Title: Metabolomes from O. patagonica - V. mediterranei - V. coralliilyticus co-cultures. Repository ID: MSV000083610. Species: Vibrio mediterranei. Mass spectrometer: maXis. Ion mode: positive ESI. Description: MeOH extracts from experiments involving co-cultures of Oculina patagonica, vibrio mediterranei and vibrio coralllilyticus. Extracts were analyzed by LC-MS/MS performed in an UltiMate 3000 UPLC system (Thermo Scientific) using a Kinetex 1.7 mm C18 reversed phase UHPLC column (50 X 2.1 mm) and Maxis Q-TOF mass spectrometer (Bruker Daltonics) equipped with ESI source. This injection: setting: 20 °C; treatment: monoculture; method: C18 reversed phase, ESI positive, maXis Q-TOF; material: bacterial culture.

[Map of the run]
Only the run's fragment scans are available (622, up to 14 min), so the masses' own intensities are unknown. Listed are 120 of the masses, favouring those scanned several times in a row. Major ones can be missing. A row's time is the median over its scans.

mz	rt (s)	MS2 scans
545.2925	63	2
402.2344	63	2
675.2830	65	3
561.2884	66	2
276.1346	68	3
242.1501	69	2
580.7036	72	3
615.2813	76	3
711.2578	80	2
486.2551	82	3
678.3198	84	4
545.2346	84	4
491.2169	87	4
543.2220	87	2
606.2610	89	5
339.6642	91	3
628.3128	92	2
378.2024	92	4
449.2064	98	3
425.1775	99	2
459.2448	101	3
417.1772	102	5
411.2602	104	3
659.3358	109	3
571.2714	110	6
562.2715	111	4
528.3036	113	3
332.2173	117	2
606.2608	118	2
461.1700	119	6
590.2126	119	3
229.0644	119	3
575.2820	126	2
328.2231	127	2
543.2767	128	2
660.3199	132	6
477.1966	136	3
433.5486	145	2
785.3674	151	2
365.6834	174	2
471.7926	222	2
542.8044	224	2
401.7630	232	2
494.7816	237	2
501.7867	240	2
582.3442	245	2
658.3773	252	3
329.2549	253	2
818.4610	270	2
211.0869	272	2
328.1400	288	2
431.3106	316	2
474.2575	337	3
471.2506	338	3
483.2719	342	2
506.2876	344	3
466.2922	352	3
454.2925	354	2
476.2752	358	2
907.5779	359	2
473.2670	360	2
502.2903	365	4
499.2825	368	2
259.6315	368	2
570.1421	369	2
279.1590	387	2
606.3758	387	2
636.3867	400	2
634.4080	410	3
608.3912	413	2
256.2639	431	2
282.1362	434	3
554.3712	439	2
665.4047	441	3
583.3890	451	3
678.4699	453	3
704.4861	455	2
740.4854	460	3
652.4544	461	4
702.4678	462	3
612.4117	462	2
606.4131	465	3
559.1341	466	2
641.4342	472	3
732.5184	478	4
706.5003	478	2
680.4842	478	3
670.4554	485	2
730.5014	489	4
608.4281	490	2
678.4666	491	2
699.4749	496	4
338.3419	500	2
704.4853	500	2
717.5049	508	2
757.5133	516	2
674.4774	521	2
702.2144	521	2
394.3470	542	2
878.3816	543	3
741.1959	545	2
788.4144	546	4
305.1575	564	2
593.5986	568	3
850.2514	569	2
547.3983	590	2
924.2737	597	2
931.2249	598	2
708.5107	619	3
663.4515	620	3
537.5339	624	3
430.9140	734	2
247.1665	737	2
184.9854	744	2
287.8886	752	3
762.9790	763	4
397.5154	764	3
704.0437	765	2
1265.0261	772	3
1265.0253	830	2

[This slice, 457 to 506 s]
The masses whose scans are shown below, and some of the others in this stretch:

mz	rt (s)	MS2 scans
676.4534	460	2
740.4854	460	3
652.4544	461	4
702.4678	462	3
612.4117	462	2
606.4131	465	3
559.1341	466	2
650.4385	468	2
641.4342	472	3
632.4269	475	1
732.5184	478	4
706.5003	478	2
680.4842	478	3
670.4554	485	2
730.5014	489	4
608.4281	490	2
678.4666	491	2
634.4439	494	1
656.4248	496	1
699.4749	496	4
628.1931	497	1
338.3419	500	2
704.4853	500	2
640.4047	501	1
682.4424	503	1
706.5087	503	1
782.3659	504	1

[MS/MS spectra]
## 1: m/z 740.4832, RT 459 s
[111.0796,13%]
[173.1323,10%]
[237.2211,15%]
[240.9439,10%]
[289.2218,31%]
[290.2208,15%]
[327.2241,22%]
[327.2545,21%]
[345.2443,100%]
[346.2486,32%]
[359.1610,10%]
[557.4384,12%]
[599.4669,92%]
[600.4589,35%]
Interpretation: Tentative composition C40H71NO9P+. This scan alone may not settle the call.
Fragment ions: m/z 599.4669 C38H63O5+; m/z 359.1610 C17H28O6P+; m/z 345.2443 C22H33O3+; m/z 327.2545 C19H35O4+; m/z 237.2211 C16H29O+; m/z 173.1323 C13H17+; m/z 111.0796 C7H11O+

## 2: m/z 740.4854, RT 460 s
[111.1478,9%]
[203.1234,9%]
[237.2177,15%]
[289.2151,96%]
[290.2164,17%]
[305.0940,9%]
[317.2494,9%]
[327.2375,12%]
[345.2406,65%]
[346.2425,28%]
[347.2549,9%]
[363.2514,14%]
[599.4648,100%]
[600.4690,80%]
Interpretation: Tentative composition C40H71NO9P+.
Fragment ions: m/z 363.2514 C22H35O4+; m/z 345.2406 C22H33O3+; m/z 317.2494 C21H33O2+; m/z 289.2151 C19H29O2+

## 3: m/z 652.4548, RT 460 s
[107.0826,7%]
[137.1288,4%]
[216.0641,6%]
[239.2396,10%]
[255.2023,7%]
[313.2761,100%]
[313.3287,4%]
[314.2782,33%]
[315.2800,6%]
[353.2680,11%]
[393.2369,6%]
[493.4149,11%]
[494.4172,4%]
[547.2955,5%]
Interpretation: Tentative composition C33H67NO9P+.
Fragment ions: m/z 353.2680 C21H37O4+

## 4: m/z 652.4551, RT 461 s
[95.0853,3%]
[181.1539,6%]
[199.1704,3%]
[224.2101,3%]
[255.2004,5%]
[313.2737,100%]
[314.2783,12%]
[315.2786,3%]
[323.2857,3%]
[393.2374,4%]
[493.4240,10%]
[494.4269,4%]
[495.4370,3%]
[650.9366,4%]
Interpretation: Tentative composition C33H67NO9P+. Class: Glycerophospholipids.
Fragment ions: m/z 493.4240 C31H57O4+; m/z 313.2737 C19H37O3+

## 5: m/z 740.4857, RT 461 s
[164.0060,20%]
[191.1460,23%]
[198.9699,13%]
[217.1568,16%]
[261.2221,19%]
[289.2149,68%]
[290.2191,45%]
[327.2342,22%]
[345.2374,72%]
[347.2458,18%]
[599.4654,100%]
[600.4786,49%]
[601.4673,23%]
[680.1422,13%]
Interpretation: Tentative composition C40H71NO9P+. This scan alone may not settle the call.

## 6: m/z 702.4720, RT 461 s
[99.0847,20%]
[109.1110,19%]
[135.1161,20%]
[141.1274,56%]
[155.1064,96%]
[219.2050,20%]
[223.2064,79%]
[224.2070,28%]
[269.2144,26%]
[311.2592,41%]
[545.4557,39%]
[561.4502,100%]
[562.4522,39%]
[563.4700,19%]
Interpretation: Probably PE 32:3;O, C37H68NO9P, as [M+H]+. This scan alone may not settle the call.
Fragment ions: m/z 563.4700 C35H63O5+; m/z 561.4502 C35H61O5+; m/z 545.4557 C35H61O4+; m/z 311.2592 C19H35O3+; m/z 223.2064 C15H27O+; m/z 155.1064 C9H15O2+; m/z 141.1274 C9H17O+; m/z 135.1161 C10H15+

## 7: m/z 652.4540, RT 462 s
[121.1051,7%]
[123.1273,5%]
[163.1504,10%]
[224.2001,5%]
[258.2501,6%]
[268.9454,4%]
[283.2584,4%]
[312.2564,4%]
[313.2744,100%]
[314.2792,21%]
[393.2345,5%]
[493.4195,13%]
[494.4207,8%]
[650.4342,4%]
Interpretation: Tentative composition C33H67NO9P+.
Fragment ions: m/z 494.4207 C30H56NO4+; m/z 313.2744 C19H37O3+; m/z 224.2001 C14H26NO+

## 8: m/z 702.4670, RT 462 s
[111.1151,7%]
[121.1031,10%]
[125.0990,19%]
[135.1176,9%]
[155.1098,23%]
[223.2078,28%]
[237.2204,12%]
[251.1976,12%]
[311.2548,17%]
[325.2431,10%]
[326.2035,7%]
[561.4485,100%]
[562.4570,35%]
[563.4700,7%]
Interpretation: Ion C37H69NO9P+, likely [M+H]+ of C37H68NO9P; structure open.
Fragment ions: m/z 563.4700 C35H63O5+; m/z 562.4570 C31H65NO5P+; m/z 561.4485 C35H61O5+; m/z 237.2204 C16H29O+; m/z 135.1176 C10H15+

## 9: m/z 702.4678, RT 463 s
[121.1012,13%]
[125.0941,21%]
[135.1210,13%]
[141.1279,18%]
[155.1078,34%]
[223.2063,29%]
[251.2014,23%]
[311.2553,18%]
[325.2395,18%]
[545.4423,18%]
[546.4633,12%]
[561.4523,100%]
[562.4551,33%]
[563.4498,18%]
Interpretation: Probably PE 32:3;O, C37H68NO9P, as [M+H]+.
Fragment ions: m/z 561.4523 C35H61O5+; m/z 546.4633 C31H65NO4P+; m/z 325.2395 C19H33O4+; m/z 251.2014 C16H27O2+; m/z 223.2063 C15H27O+; m/z 155.1078 C9H15O2+; m/z 141.1279 C9H17O+; m/z 121.1012 C9H13+

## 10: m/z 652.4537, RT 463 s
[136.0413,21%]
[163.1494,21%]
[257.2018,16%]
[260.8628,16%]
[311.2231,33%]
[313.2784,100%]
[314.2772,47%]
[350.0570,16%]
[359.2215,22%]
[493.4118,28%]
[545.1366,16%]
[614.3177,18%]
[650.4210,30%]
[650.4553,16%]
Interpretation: Tentative composition C33H67NO9P+.
Fragment ions: m/z 359.2215 C15H36O7P+; m/z 311.2231 C18H31O4+; m/z 163.1494 C12H19+

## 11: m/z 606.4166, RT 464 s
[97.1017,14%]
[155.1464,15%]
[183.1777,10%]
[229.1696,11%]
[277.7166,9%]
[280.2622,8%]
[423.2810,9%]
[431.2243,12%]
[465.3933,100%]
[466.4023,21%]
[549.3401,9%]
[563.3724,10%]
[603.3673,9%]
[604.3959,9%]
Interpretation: Probably PE 26:1, C31H60NO8P, as [M+H]+. This scan alone may not settle the call.
Fragment ions: m/z 563.3724 C29H56O8P+; m/z 466.4023 C25H57NO4P+; m/z 465.3933 C29H53O4+; m/z 280.2622 C18H34NO+; m/z 97.1017 C7H13+

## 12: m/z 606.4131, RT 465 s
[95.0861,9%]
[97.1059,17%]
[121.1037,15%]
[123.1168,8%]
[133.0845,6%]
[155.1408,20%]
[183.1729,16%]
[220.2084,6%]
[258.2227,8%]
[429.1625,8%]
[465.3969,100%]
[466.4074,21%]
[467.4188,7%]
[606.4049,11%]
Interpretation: [M+H]+ of PE 26:1, C31H60NO8P (rule-based lipid annotation).
Fragment ions: m/z 465.3969 C29H53O4+; m/z 258.2227 C18H28N+; m/z 123.1168 C9H15+; m/z 95.0861 C7H11+

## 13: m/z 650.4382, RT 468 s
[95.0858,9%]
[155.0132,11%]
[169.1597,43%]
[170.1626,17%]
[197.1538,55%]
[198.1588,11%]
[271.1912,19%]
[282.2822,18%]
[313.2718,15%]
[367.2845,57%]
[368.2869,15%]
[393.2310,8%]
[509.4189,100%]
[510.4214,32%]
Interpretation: Tentative composition C33H65NO9P+. Class: Glycerophospholipids.
Fragment ions: m/z 509.4189 C31H57O5+; m/z 367.2845 C22H39O4+; m/z 313.2718 C19H37O3+; m/z 271.1912 C15H27O4+; m/z 197.1538 C12H21O2+; m/z 169.1597 C11H21O+; m/z 95.0858 C7H11+

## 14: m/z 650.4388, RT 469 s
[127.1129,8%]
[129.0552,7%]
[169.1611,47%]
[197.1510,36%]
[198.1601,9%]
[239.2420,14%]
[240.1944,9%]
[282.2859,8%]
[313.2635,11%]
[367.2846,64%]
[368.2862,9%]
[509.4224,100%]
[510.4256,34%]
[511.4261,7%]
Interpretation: Tentative composition C33H65NO9P+.
Fragment ions: m/z 509.4224 C31H57O5+; m/z 367.2846 C22H39O4+; m/z 240.1944 C14H26NO2+; m/z 129.0552 C6H9O3+; m/z 127.1129 C8H15O+
Candidates for C33H64NO9P [M+H]+, with the chance of each: CCCCCCCCCCCCCCCC(=O)OC(COC(=O)CCCCCCCCCCCNC(C)=O)COP(=O)(O)O (0.07); CCCCCCCCCCCCCCCC(=O)NCCOP(=O)(O)OCC(COC(=O)CCCCC)OC(=O)CCCCC (0.05); CCCCCCCCCCCCCCCC(=O)NCCOP(=O)(O)OCC(COC(=O)CCC)OC(=O)CCCCCCC (0.05); CCCCCCCCCCCCCCCC(=O)NCCOP(=O)(O)OCC(COC(=O)CCCCCCC)OC(=O)CCC (0.04); CCCCCCCCCCCC(=O)OC(COC(=O)CCCCCCCCCCCCCCCNC(C)=O)COP(=O)(O)O (0.04); not listed (0.75)

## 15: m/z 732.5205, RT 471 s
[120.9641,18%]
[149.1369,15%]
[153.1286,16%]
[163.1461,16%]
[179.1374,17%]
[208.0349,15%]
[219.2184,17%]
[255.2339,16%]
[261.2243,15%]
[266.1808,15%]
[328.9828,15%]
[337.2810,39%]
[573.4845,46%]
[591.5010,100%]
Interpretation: Precursor loses C2H8NO4P to 591.5010. Low-mass fragments fit 153.1286 C10H17O+.

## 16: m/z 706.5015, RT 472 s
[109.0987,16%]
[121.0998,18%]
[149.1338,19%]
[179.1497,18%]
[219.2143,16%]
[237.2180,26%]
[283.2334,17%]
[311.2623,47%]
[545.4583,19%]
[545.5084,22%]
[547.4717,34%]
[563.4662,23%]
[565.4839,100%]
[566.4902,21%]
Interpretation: Tentative composition C37H73NO9P+.
Fragment ions: m/z 565.4839 C35H65O5+; m/z 563.4662 C35H63O5+; m/z 547.4717 C35H63O4+; m/z 545.5084 C33H70O3P+; m/z 545.4583 C35H61O4+; m/z 149.1338 C11H17+
Candidates for C37H72NO9P [M+H]+, with the chance of each: CCCCCCC=CCCCCCCCC(=O)OC(O)(COC(=O)CCCCCCCCCCCCCCC)COP(=O)(O)OCCN (0.20); not listed (0.80)

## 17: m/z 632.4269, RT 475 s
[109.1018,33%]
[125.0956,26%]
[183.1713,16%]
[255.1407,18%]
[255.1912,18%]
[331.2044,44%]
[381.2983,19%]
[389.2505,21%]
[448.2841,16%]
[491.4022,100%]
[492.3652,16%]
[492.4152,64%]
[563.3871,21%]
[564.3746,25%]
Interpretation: Ion C33H63NO8P+, likely [M+H]+ of C33H62NO8P; structure open.
Fragment ions: m/z 492.4152 C27H59NO4P+; m/z 448.2841 C22H43NO6P+; m/z 381.2983 C23H41O4+; m/z 125.0956 C8H13O+; m/z 109.1018 C8H13+

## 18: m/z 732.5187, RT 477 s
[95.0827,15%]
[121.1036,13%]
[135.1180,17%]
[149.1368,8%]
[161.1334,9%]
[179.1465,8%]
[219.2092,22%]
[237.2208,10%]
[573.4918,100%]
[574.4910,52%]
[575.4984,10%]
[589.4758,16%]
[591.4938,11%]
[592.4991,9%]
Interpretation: Low-mass fragments fit 161.1334 C12H17+, 135.1180 C10H15+.

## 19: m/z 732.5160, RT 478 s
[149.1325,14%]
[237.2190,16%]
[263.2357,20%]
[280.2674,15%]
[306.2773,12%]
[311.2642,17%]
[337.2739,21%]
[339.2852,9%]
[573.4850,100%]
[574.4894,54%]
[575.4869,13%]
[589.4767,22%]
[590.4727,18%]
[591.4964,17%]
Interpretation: Tentative composition C39H75NO9P+.
Fragment ions: m/z 591.4964 C37H67O5+; m/z 590.4727 C36H65NO3P+; m/z 589.4767 C37H66O3P+; m/z 337.2739 C21H37O3+; m/z 306.2773 C20H36NO+; m/z 263.2357 C18H31O+; m/z 149.1325 C11H17+

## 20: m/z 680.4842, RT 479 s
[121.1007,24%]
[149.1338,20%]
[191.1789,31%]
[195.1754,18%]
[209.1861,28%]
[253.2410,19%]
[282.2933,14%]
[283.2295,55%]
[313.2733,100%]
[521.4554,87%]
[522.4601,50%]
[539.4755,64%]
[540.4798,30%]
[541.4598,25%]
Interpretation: Tentative composition C35H71NO9P+.
Fragment ions: m/z 521.4554 C33H61O4+; m/z 313.2733 C19H37O3+; m/z 195.1754 C13H23O+; m/z 191.1789 C14H23+; m/z 149.1338 C11H17+; m/z 121.1007 C9H13+

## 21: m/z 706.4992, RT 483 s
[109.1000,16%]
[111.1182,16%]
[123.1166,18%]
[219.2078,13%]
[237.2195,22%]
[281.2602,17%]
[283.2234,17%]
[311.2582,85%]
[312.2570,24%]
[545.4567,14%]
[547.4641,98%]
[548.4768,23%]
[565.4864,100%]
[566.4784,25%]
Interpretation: Tentative composition C37H73NO9P+.
Fragment ions: m/z 566.4784 C34H64NO5+; m/z 565.4864 C35H65O5+; m/z 548.4768 C31H67NO4P+; m/z 545.4567 C35H61O4+; m/z 311.2582 C19H35O3+; m/z 237.2195 C16H29O+; m/z 123.1166 C9H15+; m/z 111.1182 C8H15+; m/z 109.1000 C8H13+

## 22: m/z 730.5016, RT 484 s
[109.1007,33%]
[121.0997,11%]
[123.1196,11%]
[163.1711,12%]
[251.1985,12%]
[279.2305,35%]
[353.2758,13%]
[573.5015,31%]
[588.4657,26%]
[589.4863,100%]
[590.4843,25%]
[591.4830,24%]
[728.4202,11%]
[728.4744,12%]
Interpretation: Ion C39H73NO9P+, likely [M+H]+ of C39H72NO9P; structure open.
Fragment ions: m/z 589.4863 C37H65O5+; m/z 588.4657 C36H62NO5+; m/z 573.5015 C34H70O4P+; m/z 279.2305 C18H31O2+; m/z 109.1007 C8H13+

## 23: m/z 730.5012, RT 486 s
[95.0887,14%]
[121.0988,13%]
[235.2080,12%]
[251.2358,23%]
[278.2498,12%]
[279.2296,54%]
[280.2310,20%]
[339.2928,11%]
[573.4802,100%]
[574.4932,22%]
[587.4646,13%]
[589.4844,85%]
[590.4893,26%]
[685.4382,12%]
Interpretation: A weak lead: PE 34:3;O, C39H72NO9P, [M+H]+.
Fragment ions: m/z 589.4844 C37H65O5+; m/z 587.4646 C37H63O5+; m/z 574.4932 C33H69NO4P+; m/z 278.2498 C18H32NO+; m/z 251.2358 C17H31O+

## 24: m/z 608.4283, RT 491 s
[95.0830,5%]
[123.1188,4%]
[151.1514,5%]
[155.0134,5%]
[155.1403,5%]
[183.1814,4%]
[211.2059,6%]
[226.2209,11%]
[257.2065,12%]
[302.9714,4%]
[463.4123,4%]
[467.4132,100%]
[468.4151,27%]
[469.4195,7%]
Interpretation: phosphatidylethanolamine; PE 26:0; C31H62NO8P; [M+H]+.
Fragment ions: m/z 467.4132 C29H55O4+; m/z 211.2059 C14H27O+

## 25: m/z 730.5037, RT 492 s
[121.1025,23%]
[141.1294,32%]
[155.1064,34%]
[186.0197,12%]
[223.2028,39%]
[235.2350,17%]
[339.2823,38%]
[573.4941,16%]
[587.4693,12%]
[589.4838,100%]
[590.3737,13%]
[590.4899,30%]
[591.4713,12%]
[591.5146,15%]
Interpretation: Tentative composition C39H73NO9P+.
Fragment ions: m/z 589.4838 C37H65O5+; m/z 587.4693 C37H63O5+; m/z 155.1064 C9H15O2+; m/z 121.1025 C9H13+

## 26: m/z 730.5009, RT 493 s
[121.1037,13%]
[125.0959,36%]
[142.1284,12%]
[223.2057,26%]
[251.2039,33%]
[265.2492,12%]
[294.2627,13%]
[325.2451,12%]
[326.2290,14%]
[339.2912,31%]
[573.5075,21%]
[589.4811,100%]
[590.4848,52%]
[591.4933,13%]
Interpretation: Ion C39H73NO9P+, likely [M+H]+ of C39H72NO9P; structure open.
Fragment ions: m/z 591.4933 C37H68O3P+; m/z 589.4811 C37H65O5+; m/z 573.5075 C34H69O6+; m/z 339.2912 C21H39O3+; m/z 223.2057 C15H27O+; m/z 125.0959 C8H13O+

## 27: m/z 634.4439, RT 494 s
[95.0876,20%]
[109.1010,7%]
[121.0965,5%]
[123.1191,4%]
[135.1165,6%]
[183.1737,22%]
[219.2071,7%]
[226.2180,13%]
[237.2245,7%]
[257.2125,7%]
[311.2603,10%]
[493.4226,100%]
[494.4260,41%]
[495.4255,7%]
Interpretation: [M+H]+ of PE 28:1, C33H64NO8P (rule-based lipid annotation).
Fragment ions: m/z 493.4226 C31H57O4+; m/z 311.2603 C19H35O3+; m/z 257.2125 C15H29O3+; m/z 226.2180 C14H28NO+; m/z 183.1737 C12H23O+; m/z 135.1165 C10H15+; m/z 109.1010 C8H13+

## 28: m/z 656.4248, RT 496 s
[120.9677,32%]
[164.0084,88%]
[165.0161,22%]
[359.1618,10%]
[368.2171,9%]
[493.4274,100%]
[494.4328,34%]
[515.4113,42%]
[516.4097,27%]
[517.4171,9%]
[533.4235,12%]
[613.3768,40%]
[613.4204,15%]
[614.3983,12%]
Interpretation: Appears at about the same time as scan 27, and the two masses fit one molecule, C33H64NO8P, as [M+H]+ there and [M+Na]+ here. Probably PE 28:1, C33H64NO8P, as [M+Na]+.
Fragment ions: m/z 613.4204 C32H63NaO7P+; m/z 516.4097 C32H54NO4+; m/z 165.0161 C6H6NaO4+; m/z 164.0084 C2H8NNaO4P+; m/z 120.9677 C2H2O4P+

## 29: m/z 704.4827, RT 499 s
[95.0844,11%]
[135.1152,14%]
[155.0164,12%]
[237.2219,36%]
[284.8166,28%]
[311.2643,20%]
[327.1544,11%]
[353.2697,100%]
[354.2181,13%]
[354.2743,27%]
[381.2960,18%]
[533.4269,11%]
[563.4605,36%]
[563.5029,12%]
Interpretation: Tentative composition C37H71NO9P+.
Fragment ions: m/z 563.5029 C36H67O4+; m/z 563.4605 C35H64O3P+; m/z 354.2181 C19H33NO3P+; m/z 353.2697 C21H37O4+; m/z 327.1544 C13H28O7P+; m/z 237.2219 C16H29O+; m/z 95.0844 C7H11+
Candidates for C37H70NO9P [M+H]+, with the chance of each: CCCCCCCCCC=CCCCCC(=O)OC(COC(C)=O)COP(=O)(O)OCCNC(=O)CCCCCCCCCCCCC (0.04); CCCCCCCCCC=CCCCCC(=O)OCC(COP(=O)(O)OCCNC(=O)CCCCCCCCCCCCC)OC(C)=O (0.04); CCCCCCC=CCCCCCCCC(=O)OCC(COP(=O)(O)OCCNC(=O)CCCCCCCCCCCCC)OC(C)=O (0.03); not listed (0.89)

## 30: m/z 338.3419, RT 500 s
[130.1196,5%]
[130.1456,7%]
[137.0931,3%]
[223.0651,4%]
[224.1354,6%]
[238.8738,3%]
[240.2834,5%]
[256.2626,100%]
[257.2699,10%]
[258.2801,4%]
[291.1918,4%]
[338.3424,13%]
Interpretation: Tentative composition C22H44NO+.
Fragment ions: m/z 338.3424 precursor; m/z 258.2801 C16H36NO+; m/z 256.2626 C16H34NO+
Candidates for C22H43NO [M+H]+, with the chance of each: N-cyclohexylhexadecanamide, CCCCCCCCCCCCCCCC(=O)NC1CCCCC1 (0.18); not listed (0.82)

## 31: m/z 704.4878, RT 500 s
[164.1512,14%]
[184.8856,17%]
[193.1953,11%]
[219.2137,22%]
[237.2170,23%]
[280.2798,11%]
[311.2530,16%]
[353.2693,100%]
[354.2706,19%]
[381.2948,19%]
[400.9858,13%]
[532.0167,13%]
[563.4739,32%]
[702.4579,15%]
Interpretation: Tentative composition C37H71NO9P+.

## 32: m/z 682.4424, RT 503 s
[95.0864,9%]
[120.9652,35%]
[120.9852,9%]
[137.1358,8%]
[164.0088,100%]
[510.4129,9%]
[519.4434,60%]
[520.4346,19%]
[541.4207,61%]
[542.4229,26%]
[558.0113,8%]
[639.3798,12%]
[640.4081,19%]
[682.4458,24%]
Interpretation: Ion C35H66NNaO8P+, likely [M+Na]+ of C35H66NO8P; structure open. Class: Glycerophospholipids.
Fragment ions: m/z 682.4458 precursor; m/z 541.4207 C33H58NaO4+; m/z 519.4434 C33H59O4+; m/z 164.0088 C2H8NNaO4P+; m/z 95.0864 C7H11+

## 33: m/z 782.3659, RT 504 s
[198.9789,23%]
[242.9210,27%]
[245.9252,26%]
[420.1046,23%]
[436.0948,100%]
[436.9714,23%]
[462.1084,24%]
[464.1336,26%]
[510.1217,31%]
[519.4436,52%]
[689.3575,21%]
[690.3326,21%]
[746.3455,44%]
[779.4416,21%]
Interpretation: Precursor loses 2 H2O to 746.3455.

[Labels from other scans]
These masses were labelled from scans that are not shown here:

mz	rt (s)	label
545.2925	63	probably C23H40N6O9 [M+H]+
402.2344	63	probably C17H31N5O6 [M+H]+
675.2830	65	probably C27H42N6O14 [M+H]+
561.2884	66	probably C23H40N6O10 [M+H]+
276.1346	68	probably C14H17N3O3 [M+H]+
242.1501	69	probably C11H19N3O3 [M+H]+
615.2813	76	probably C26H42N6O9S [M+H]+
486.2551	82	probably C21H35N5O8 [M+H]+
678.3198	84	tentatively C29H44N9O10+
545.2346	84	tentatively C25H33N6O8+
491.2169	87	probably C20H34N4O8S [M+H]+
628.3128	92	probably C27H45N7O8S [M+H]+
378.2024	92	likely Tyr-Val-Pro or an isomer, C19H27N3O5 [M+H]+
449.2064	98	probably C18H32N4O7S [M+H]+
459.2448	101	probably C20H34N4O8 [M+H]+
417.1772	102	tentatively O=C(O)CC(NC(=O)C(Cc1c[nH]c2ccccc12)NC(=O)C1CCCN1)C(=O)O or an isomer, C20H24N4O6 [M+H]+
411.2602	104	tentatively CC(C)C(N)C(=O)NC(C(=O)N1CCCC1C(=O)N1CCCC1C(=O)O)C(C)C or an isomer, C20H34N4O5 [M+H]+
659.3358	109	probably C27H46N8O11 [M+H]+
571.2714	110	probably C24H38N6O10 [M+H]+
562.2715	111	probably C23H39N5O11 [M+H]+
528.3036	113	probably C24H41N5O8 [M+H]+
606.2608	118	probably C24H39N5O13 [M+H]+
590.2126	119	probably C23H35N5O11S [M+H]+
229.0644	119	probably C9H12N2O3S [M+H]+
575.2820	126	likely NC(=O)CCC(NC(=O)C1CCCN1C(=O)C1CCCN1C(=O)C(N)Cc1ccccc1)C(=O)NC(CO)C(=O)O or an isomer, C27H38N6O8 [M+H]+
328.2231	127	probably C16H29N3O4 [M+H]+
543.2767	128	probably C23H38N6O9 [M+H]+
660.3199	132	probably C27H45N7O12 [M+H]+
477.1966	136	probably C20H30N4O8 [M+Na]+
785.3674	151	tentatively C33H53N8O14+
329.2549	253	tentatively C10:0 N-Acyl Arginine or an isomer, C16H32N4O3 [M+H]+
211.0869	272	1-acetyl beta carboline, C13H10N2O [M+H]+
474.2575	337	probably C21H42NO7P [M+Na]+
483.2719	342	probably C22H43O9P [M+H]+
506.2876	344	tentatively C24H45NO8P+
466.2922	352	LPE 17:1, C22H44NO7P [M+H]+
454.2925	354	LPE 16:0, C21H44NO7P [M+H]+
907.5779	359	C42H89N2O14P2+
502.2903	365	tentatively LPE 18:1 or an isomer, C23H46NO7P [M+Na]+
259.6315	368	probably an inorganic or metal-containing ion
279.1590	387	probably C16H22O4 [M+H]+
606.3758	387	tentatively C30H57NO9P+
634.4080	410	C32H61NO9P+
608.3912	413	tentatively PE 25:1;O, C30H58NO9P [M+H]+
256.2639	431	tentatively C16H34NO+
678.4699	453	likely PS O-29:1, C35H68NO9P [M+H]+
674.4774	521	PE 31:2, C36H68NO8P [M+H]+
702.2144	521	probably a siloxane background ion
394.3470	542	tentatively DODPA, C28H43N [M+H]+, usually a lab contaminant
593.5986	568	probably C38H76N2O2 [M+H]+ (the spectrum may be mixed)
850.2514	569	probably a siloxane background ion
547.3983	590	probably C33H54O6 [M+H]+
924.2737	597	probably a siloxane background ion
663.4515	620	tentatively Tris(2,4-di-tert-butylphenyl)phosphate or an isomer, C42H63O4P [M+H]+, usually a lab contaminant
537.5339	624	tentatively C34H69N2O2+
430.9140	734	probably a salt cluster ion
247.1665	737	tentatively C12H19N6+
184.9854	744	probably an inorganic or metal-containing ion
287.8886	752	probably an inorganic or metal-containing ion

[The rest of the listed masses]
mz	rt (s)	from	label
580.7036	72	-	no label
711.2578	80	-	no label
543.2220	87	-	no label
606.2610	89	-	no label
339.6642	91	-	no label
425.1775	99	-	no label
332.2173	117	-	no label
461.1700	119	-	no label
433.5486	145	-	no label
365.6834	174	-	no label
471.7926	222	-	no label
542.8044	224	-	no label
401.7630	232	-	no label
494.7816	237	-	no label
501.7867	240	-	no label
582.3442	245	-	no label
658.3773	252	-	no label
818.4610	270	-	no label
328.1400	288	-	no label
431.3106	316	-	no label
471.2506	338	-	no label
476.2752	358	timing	probably [M+Na]+ of the molecule that gives 454.2925 (LPE 16:0)
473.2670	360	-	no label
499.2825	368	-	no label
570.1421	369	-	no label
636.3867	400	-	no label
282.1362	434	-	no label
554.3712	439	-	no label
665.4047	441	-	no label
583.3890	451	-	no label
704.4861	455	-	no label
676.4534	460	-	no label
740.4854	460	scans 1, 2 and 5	tentatively C40H71NO9P+
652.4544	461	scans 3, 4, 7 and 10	tentatively C33H67NO9P+
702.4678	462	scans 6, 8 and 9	likely PE 32:3;O, C37H68NO9P [M+H]+
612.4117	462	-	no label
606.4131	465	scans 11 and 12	likely PE 26:1, C31H60NO8P [M+H]+
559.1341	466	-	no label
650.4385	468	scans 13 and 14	tentatively C33H65NO9P+
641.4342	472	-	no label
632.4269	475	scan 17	probably C33H62NO8P [M+H]+
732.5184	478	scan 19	tentatively C39H75NO9P+
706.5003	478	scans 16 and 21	tentatively C37H73NO9P+
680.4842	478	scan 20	tentatively C35H71NO9P+
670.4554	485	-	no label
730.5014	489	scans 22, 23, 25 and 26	tentatively PE 34:3;O, C39H72NO9P [M+H]+
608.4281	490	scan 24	PE 26:0, C31H62NO8P [M+H]+
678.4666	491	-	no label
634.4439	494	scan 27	PE 28:1, C33H64NO8P [M+H]+
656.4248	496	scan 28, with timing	probably [M+Na]+ of the molecule that gives 634.4439 (PE 28:1)
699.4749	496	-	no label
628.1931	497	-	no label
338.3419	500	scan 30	tentatively C22H44NO+
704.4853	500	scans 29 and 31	tentatively C37H71NO9P+
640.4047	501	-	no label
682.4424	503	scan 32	probably C35H66NO8P [M+Na]+
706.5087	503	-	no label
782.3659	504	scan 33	no label
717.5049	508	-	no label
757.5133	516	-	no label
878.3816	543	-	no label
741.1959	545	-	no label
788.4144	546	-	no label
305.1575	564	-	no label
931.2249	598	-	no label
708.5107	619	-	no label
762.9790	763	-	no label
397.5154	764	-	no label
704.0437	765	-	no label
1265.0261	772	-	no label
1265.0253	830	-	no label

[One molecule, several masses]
- At 354 s, 2 masses probably come from one molecule, LPE 16:0 (C21H44NO7P): 454.2925 [M+H]+ and 476.2752 [M+Na]+.
- At 494 s, 2 masses probably come from one molecule, PE 28:1 (C33H64NO8P): 634.4439 [M+H]+ and 656.4248 [M+Na]+.